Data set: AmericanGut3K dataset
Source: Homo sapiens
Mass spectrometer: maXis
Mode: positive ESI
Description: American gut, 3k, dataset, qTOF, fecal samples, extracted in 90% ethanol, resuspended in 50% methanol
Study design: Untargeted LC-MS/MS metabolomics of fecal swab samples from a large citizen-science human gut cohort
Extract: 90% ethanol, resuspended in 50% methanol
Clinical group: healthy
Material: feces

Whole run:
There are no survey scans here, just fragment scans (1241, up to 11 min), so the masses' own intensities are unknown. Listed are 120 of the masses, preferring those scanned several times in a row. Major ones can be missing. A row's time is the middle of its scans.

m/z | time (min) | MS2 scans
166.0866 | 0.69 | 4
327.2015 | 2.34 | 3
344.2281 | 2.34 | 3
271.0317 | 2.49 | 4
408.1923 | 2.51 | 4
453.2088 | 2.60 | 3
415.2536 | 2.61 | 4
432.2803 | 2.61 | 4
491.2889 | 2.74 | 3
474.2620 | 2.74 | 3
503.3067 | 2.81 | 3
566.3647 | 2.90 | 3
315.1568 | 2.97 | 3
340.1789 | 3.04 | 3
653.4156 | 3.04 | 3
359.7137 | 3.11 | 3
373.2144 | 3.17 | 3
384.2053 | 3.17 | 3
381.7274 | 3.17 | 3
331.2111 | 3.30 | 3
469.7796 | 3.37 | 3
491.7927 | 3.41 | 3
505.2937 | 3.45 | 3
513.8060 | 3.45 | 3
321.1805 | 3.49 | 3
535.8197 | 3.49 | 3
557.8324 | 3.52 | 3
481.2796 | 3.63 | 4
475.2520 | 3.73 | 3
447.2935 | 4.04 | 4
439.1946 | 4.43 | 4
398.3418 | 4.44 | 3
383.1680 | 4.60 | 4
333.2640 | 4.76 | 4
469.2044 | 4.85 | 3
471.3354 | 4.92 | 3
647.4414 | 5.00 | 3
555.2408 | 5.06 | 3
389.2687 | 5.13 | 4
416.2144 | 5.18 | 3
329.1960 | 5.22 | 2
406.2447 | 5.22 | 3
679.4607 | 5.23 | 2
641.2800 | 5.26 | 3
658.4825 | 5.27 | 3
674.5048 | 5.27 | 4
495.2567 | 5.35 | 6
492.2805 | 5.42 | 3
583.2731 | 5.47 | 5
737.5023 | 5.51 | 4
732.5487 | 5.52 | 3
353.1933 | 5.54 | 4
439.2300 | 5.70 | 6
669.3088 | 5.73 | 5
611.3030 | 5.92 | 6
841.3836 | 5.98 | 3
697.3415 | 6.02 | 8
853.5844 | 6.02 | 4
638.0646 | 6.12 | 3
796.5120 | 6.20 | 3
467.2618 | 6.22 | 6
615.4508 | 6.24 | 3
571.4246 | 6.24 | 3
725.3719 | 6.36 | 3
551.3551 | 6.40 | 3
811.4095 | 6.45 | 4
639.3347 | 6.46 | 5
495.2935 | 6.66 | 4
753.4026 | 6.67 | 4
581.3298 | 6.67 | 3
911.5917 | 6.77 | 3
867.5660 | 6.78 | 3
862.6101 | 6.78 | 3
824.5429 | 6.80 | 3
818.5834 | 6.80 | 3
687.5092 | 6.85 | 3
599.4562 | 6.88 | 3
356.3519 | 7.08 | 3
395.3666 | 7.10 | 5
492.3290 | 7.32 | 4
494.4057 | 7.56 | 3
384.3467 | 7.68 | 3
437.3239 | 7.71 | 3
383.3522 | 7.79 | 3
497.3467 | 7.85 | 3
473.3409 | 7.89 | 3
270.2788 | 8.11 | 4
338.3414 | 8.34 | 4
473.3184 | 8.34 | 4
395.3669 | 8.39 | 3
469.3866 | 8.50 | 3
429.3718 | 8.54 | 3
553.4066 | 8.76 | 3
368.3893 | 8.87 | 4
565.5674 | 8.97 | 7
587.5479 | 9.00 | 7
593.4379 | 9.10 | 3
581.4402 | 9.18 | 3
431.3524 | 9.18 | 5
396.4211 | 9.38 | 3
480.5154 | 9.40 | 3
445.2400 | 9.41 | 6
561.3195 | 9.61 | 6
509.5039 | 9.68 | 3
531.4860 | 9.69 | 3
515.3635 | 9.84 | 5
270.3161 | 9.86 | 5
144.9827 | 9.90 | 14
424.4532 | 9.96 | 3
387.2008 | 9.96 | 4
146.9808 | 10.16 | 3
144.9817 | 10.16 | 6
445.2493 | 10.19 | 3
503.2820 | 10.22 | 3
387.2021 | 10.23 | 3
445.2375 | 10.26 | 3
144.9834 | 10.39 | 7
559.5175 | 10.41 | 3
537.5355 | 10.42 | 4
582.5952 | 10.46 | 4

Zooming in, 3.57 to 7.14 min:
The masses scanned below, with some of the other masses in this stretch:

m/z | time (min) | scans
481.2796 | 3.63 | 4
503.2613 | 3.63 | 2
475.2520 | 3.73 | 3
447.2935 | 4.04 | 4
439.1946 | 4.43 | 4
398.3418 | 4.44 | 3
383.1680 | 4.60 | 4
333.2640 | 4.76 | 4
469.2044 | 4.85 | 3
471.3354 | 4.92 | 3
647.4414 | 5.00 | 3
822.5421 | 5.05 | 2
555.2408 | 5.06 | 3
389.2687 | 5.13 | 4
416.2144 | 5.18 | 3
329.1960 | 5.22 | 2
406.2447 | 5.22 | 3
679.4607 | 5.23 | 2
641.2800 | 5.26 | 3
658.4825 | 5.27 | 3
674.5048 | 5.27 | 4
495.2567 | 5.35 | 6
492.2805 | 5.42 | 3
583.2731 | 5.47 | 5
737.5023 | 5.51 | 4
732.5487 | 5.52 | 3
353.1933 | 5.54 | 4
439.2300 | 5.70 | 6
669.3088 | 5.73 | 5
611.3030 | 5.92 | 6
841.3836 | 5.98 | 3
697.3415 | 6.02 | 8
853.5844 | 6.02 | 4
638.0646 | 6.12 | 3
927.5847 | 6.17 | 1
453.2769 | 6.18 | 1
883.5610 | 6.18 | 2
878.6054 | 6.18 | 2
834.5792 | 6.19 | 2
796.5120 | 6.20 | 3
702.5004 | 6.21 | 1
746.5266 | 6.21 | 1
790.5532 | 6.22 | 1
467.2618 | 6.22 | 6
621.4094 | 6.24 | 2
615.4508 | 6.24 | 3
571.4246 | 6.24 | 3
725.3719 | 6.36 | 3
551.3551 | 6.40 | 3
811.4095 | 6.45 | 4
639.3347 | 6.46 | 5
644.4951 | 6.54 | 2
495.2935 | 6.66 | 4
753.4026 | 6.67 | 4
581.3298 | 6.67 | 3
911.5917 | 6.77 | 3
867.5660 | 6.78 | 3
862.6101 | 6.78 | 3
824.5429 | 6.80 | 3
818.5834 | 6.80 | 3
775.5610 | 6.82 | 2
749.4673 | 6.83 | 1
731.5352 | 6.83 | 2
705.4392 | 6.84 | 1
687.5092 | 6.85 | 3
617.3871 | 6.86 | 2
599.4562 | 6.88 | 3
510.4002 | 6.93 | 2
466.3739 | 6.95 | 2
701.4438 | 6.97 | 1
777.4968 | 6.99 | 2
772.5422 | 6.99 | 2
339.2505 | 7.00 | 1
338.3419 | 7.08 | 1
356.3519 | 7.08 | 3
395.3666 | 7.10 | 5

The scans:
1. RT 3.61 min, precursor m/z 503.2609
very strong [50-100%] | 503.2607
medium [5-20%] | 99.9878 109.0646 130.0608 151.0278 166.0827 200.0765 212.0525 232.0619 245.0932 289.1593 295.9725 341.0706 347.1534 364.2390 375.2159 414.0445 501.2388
Ion formula probably C26H40NaO8+. This scan alone may not settle the call.

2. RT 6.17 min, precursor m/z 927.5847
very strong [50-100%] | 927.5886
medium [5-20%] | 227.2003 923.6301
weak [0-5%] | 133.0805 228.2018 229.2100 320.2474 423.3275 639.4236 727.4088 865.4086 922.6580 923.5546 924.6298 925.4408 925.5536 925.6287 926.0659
Ion formula probably C44H88NaO18+. This scan alone may not settle the call.

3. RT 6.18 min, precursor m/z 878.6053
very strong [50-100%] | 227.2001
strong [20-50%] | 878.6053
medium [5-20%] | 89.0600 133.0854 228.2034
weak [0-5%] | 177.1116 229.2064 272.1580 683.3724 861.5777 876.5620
Assigned ions: 227.2001 C14H27O2+, 177.1116 C8H17O4+, 133.0854 C6H13O3+, 89.0600 C4H9O2+. [M+NH4]+ of C42H84O17; probably CCCCCCCCCCCC(=O)OCCOCCOCCOCCOCCOCCOCCOCCOCCOCCOCCOCCOCCOCCOCCO or a near isomer. Estimated probability 0.76. Likely class: Fatty Acyls.

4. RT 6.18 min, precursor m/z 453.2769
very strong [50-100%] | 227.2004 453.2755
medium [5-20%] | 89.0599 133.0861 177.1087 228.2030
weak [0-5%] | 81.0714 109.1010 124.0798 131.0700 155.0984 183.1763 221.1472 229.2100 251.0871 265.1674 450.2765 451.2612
Low-mass fragments fit 133.0861 C6H13O3+, 89.0599 C4H9O2+. No confident formula. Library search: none.

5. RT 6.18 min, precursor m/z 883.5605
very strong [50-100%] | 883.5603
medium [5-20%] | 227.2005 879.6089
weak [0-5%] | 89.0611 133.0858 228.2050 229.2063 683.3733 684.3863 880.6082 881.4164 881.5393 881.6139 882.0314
Appears at about the same time as scan 3, and together they fit one molecule, C42H84O17, as [M+NH4]+ there and [M+Na]+ here. Peaks explained: 227.2005 C14H27O2+, 133.0858 C6H13O3+. [M+Na]+ of C42H84O17; a weak lead is CCCCCCCCCCCC(=O)OCCOCCOCCOCCOCCOCCOCCOCCOCCOCCOCCOCCOCCOCCOCCO or something close to it.

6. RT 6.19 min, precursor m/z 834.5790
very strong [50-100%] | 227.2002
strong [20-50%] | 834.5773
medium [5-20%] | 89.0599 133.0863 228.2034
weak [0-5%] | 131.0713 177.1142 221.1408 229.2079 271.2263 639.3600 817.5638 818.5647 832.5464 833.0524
Fragment formulas: 227.2002 C14H27O2+, 133.0863 C6H13O3+, 89.0599 C4H9O2+. [M+NH4]+ of C40H80O16; probably CCCCCCCCCCCC(=O)OCCOCCOCCOCCOCCOCCOCCOCCOCCOCCOCCOCCOCCOCCO or a near isomer. Estimated probability 0.76. Likely class: Fatty Acyls.

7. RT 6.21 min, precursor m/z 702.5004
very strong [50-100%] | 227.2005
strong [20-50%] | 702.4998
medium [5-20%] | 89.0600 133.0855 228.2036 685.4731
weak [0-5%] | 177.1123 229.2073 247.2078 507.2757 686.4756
Fragment formulas: 227.2005 C14H27O2+, 133.0855 C6H13O3+, 89.0600 C4H9O2+. [M+NH4]+ of C34H68O13; probably CCCCCCCCCCCC(=O)OCCOCCOCCOCCOCCOCCOCCOCCOCCOCCOCCO or a near isomer. Estimated probability 0.75.

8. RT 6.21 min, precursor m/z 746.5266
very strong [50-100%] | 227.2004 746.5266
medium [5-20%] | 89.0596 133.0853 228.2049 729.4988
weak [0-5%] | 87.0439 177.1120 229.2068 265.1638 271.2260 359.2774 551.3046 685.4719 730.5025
Fragment formulas: 729.4988 C36H73O14+, 227.2004 C14H27O2+, 133.0853 C6H13O3+. [M+NH4]+ of C36H72O14; probably CCCCCCCCCCCC(=O)OCCOCCOCCOCCOCCOCCOCCOCCOCCOCCOCCOCCO or a near isomer. Estimated probability 0.72. Likely class: Fatty Acyls.

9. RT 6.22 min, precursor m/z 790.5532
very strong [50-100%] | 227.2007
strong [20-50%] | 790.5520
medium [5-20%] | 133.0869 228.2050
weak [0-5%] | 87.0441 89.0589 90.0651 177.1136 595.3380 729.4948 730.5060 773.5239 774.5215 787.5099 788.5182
Assigned product ions: 773.5239 C38H77O15+, 227.2007 C14H27O2+, 89.0589 C4H9O2+. [M+NH4]+ of C38H76O15; probably CCCCCCCCCCCC(=O)OCCOCCOCCOCCOCCOCCOCCOCCOCCOCCOCCOCCOCCO or a near isomer. Estimated probability 0.74. Likely class: Fatty Acyls.

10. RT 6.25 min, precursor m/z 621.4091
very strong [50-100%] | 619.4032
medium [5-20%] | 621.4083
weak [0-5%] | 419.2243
Ion C30H60NaO11+, likely [M+Na]+ of C30H60O11; structure open. The selected precursor is its M+2 isotope peak. Estimated probability 0.79.

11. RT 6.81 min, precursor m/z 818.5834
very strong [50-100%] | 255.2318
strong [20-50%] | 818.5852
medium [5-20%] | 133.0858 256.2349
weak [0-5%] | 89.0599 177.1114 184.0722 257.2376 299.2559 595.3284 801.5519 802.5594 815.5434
Assigned product ions: 255.2318 C16H31O2+, 177.1114 C8H17O4+, 133.0858 C6H13O3+, 89.0599 C4H9O2+. [M+NH4]+ of C40H80O15; probably CCCCCCCCCCCCCC(=O)OCCOCCOCCOCCOCCOCCOCCOCCOCCOCCOCCOCCOCCO or a near isomer. Estimated probability 0.78. Likely class: Fatty Acyls.

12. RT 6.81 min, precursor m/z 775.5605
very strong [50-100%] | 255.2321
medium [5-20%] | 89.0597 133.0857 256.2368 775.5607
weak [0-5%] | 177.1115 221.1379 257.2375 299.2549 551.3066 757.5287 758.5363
Ion formula probably C39H81O14+. The selected precursor is its M+2 isotope peak. Estimated probability 0.60.

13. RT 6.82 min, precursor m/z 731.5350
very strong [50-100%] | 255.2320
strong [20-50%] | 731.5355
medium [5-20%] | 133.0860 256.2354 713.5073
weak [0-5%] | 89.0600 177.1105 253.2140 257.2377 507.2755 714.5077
Ion formula probably C37H77O13+. The selected precursor is its M+2 isotope peak. Estimated probability 0.75.

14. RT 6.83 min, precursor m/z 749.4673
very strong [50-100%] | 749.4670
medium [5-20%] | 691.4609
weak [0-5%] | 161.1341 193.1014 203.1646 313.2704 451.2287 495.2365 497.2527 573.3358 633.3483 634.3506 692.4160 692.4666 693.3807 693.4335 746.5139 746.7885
[M+Na]+ of C36H70O14; a weak lead is CCCCCCCCCCCC(=O)OCCOCCOCCOCCOCCOCCOCCOCCOCCOCCOCCOC(C)=O or something close to it. Estimated probability 0.62. Likely class: Fatty Acyls. This ion alone may not settle the call.

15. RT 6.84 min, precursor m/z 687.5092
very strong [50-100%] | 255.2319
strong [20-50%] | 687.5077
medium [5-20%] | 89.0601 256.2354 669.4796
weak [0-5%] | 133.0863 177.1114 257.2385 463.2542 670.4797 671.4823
Ion formula probably C35H73O12+. The selected precursor is its M+2 isotope peak. Estimated probability 0.62.

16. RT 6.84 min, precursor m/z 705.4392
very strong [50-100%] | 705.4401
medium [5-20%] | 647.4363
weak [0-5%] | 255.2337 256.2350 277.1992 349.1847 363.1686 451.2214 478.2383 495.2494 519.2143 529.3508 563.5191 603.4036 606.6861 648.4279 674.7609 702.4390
Ion formula probably C36H65O13+. This scan alone may not settle the call.

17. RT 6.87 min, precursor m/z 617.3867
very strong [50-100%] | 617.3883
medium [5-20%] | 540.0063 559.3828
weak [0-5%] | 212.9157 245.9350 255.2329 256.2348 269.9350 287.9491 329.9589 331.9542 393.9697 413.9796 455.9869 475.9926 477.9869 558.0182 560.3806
Ion formula probably C30H58NaO11+. This scan alone may not settle the call.

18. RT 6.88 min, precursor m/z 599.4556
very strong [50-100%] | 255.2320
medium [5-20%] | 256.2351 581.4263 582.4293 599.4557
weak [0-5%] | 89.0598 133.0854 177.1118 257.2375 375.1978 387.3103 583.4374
Ion formula probably C31H65O10+. The selected precursor is its M+2 isotope peak. Estimated probability 0.68.

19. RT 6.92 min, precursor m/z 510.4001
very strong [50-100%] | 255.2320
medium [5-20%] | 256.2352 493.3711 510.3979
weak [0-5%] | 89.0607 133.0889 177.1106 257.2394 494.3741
Mass differences fit NH3 to 493.3711. [M+NH4]+ of C26H52O8; a weak lead is CCCCCCCCCCCCCC(=O)OCCOCCOCCOCCOCCOCCO or something close to it. Estimated probability 0.60. Likely class: Fatty Acyls.

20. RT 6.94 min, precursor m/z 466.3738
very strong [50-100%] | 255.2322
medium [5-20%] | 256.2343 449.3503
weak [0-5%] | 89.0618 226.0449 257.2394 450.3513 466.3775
[M+NH4]+ of C24H48O7; a weak lead is CCCCCCCCCCCCCC(=O)OCCOCCOCCOCCOCCO or something close to it. Estimated probability 0.67. Likely class: Fatty Acyls.

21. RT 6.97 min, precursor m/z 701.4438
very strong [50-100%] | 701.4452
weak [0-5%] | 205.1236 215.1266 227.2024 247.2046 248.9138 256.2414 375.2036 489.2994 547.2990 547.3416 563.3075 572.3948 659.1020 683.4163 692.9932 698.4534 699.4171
Ion formula probably C35H66NaO12+. This ion alone may not settle the call.

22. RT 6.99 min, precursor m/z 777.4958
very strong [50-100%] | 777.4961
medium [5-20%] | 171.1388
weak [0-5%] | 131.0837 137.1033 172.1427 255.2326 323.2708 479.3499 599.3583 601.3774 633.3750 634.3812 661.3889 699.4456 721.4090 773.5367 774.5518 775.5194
Mass differences fit C6H6 to 699.4456. Ion formula probably C38H74NaO14+. This scan alone may not settle the call.

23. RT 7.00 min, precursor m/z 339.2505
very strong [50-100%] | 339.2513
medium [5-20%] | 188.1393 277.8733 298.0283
Ion formula probably C18H36NaO4+. This scan alone may not settle the call.

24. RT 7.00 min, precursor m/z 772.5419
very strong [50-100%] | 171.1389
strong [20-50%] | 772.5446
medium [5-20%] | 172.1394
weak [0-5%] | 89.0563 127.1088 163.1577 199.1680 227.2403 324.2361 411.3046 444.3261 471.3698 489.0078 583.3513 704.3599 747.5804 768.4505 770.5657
Ion formula C38H78NO14+; adduct and structure open. This scan alone may not settle the call.

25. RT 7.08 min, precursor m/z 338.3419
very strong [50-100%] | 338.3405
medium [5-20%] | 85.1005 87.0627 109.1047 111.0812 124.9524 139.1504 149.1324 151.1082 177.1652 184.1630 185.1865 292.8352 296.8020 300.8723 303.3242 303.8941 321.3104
Assigned product ions: 111.0812 C7H11O+, 85.1005 C6H13+. Ion formula probably C22H44NO+.

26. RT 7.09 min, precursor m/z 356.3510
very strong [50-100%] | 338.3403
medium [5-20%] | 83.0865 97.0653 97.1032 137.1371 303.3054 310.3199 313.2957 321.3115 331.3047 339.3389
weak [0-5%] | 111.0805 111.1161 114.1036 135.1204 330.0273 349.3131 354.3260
Mass differences fit H2O to 338.3403. Peaks explained: 338.3403 C22H44NO+, 303.3054 C22H39+, 97.0653 C6H9O+. Ion C22H46NO2+, likely [M+H]+ of C22H45NO2; structure open. Estimated probability 0.83.

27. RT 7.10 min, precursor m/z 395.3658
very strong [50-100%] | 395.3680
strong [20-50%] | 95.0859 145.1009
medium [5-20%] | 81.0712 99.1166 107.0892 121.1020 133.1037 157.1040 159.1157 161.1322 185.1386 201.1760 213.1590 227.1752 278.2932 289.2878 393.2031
Low-mass fragments fit 161.1322 C12H17+, 159.1157 C12H15+, 145.1009 C11H13+, 99.1166 C7H15+, 95.0859 C7H11+. No confident formula. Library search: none.

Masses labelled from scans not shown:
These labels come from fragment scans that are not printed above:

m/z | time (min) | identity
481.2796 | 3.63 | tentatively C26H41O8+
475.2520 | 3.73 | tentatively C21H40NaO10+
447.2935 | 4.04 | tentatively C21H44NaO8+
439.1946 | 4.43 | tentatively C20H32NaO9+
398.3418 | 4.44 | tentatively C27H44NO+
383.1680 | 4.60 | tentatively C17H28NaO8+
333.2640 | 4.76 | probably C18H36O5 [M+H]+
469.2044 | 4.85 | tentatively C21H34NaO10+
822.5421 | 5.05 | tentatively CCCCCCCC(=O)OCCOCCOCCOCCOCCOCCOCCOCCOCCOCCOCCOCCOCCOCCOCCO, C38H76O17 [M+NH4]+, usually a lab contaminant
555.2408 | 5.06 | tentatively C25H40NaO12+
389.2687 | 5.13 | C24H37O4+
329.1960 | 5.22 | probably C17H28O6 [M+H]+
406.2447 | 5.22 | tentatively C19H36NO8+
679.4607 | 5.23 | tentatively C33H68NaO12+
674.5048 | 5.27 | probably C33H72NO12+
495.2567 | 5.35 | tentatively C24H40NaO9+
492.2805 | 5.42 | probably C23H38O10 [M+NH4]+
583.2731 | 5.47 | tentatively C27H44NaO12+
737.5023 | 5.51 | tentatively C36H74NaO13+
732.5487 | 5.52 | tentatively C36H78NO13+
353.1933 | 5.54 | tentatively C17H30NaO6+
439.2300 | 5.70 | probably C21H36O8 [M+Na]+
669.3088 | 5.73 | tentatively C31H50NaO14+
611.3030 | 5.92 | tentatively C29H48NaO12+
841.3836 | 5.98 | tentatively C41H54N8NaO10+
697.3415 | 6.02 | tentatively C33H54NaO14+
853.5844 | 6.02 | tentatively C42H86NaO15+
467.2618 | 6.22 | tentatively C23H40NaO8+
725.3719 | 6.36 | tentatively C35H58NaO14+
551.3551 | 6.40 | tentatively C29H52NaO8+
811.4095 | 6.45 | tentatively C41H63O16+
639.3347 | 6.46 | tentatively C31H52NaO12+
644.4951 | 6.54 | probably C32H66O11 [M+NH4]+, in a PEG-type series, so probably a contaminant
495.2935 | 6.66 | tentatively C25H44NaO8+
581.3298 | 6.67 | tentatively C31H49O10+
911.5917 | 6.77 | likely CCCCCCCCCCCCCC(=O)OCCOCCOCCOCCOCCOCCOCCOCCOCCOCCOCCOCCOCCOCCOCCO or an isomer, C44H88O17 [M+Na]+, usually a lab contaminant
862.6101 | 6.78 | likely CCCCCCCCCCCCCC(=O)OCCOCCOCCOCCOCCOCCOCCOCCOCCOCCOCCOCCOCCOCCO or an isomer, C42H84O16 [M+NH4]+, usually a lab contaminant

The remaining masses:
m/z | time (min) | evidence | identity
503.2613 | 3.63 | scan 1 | tentatively C26H40NaO8+
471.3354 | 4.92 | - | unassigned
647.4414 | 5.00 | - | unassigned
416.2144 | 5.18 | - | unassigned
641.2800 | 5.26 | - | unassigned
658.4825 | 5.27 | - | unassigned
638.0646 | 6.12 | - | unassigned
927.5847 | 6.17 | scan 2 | tentatively C44H88NaO18+
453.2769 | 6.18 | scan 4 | unassigned
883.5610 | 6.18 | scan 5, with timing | probably [M+Na]+ of the molecule that gives 878.6054 (C42H84O17), usually a lab contaminant
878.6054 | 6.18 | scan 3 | likely CCCCCCCCCCCC(=O)OCCOCCOCCOCCOCCOCCOCCOCCOCCOCCOCCOCCOCCOCCOCCO or an isomer, C42H84O17 [M+NH4]+, usually a lab contaminant
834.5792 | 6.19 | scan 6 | likely CCCCCCCCCCCC(=O)OCCOCCOCCOCCOCCOCCOCCOCCOCCOCCOCCOCCOCCOCCO or an isomer, C40H80O16 [M+NH4]+, usually a lab contaminant
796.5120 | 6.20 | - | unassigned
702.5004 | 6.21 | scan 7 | likely CCCCCCCCCCCC(=O)OCCOCCOCCOCCOCCOCCOCCOCCOCCOCCOCCO or an isomer, C34H68O13 [M+NH4]+, usually a lab contaminant
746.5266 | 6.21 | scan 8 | likely CCCCCCCCCCCC(=O)OCCOCCOCCOCCOCCOCCOCCOCCOCCOCCOCCOCCO or an isomer, C36H72O14 [M+NH4]+, usually a lab contaminant
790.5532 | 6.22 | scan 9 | likely CCCCCCCCCCCC(=O)OCCOCCOCCOCCOCCOCCOCCOCCOCCOCCOCCOCCOCCO or an isomer, C38H76O15 [M+NH4]+, usually a lab contaminant
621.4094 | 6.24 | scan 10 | perhaps an isotope peak of C30H60NaO11+
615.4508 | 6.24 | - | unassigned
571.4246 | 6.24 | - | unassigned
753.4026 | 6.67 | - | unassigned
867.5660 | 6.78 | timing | probably [M+Na]+ of the molecule that gives 862.6101 (C42H84O16), usually a lab contaminant
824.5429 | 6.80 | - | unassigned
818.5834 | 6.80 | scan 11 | likely CCCCCCCCCCCCCC(=O)OCCOCCOCCOCCOCCOCCOCCOCCOCCOCCOCCOCCOCCO or an isomer, C40H80O15 [M+NH4]+, usually a lab contaminant
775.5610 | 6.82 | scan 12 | perhaps an isotope peak of C39H81O14+
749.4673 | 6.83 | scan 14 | tentatively CCCCCCCCCCCC(=O)OCCOCCOCCOCCOCCOCCOCCOCCOCCOCCOCCOC(C)=O or an isomer, C36H70O14 [M+Na]+, usually a lab contaminant
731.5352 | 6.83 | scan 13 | perhaps an isotope peak of C37H77O13+
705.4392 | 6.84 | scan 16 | tentatively C36H65O13+
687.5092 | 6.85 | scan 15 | perhaps an isotope peak of C35H73O12+
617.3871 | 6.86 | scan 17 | tentatively C30H58NaO11+
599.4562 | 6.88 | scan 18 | perhaps an isotope peak of C31H65O10+
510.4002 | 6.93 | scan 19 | tentatively CCCCCCCCCCCCCC(=O)OCCOCCOCCOCCOCCOCCO or an isomer, C26H52O8 [M+NH4]+, usually a lab contaminant
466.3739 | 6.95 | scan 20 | tentatively CCCCCCCCCCCCCC(=O)OCCOCCOCCOCCOCCO or an isomer, C24H48O7 [M+NH4]+, usually a lab contaminant
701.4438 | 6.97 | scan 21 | tentatively C35H66NaO12+
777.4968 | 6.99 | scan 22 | tentatively C38H74NaO14+
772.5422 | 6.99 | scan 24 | probably C38H78NO14+
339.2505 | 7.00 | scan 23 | tentatively C18H36NaO4+
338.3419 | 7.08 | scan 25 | tentatively C22H44NO+
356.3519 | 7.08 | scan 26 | probably C22H45NO2 [M+H]+
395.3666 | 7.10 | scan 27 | unassigned

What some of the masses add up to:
- At 6.18 min, 2 masses probably come from one molecule, likely CCCCCCCCCCCC(=O)OCCOCCOCCOCCOCCOCCOCCOCCOCCOCCOCCOCCOCCOCCOCCO or an isomer (C42H84O17), usually a lab contaminant: 878.6054 [M+NH4]+ and 883.5610 [M+Na]+.
- At 6.78 min, 2 masses probably come from one molecule, likely CCCCCCCCCCCCCC(=O)OCCOCCOCCOCCOCCOCCOCCOCCOCCOCCOCCOCCOCCOCCO or an isomer (C42H84O16), usually a lab contaminant: 862.6101 [M+NH4]+ and 867.5660 [M+Na]+.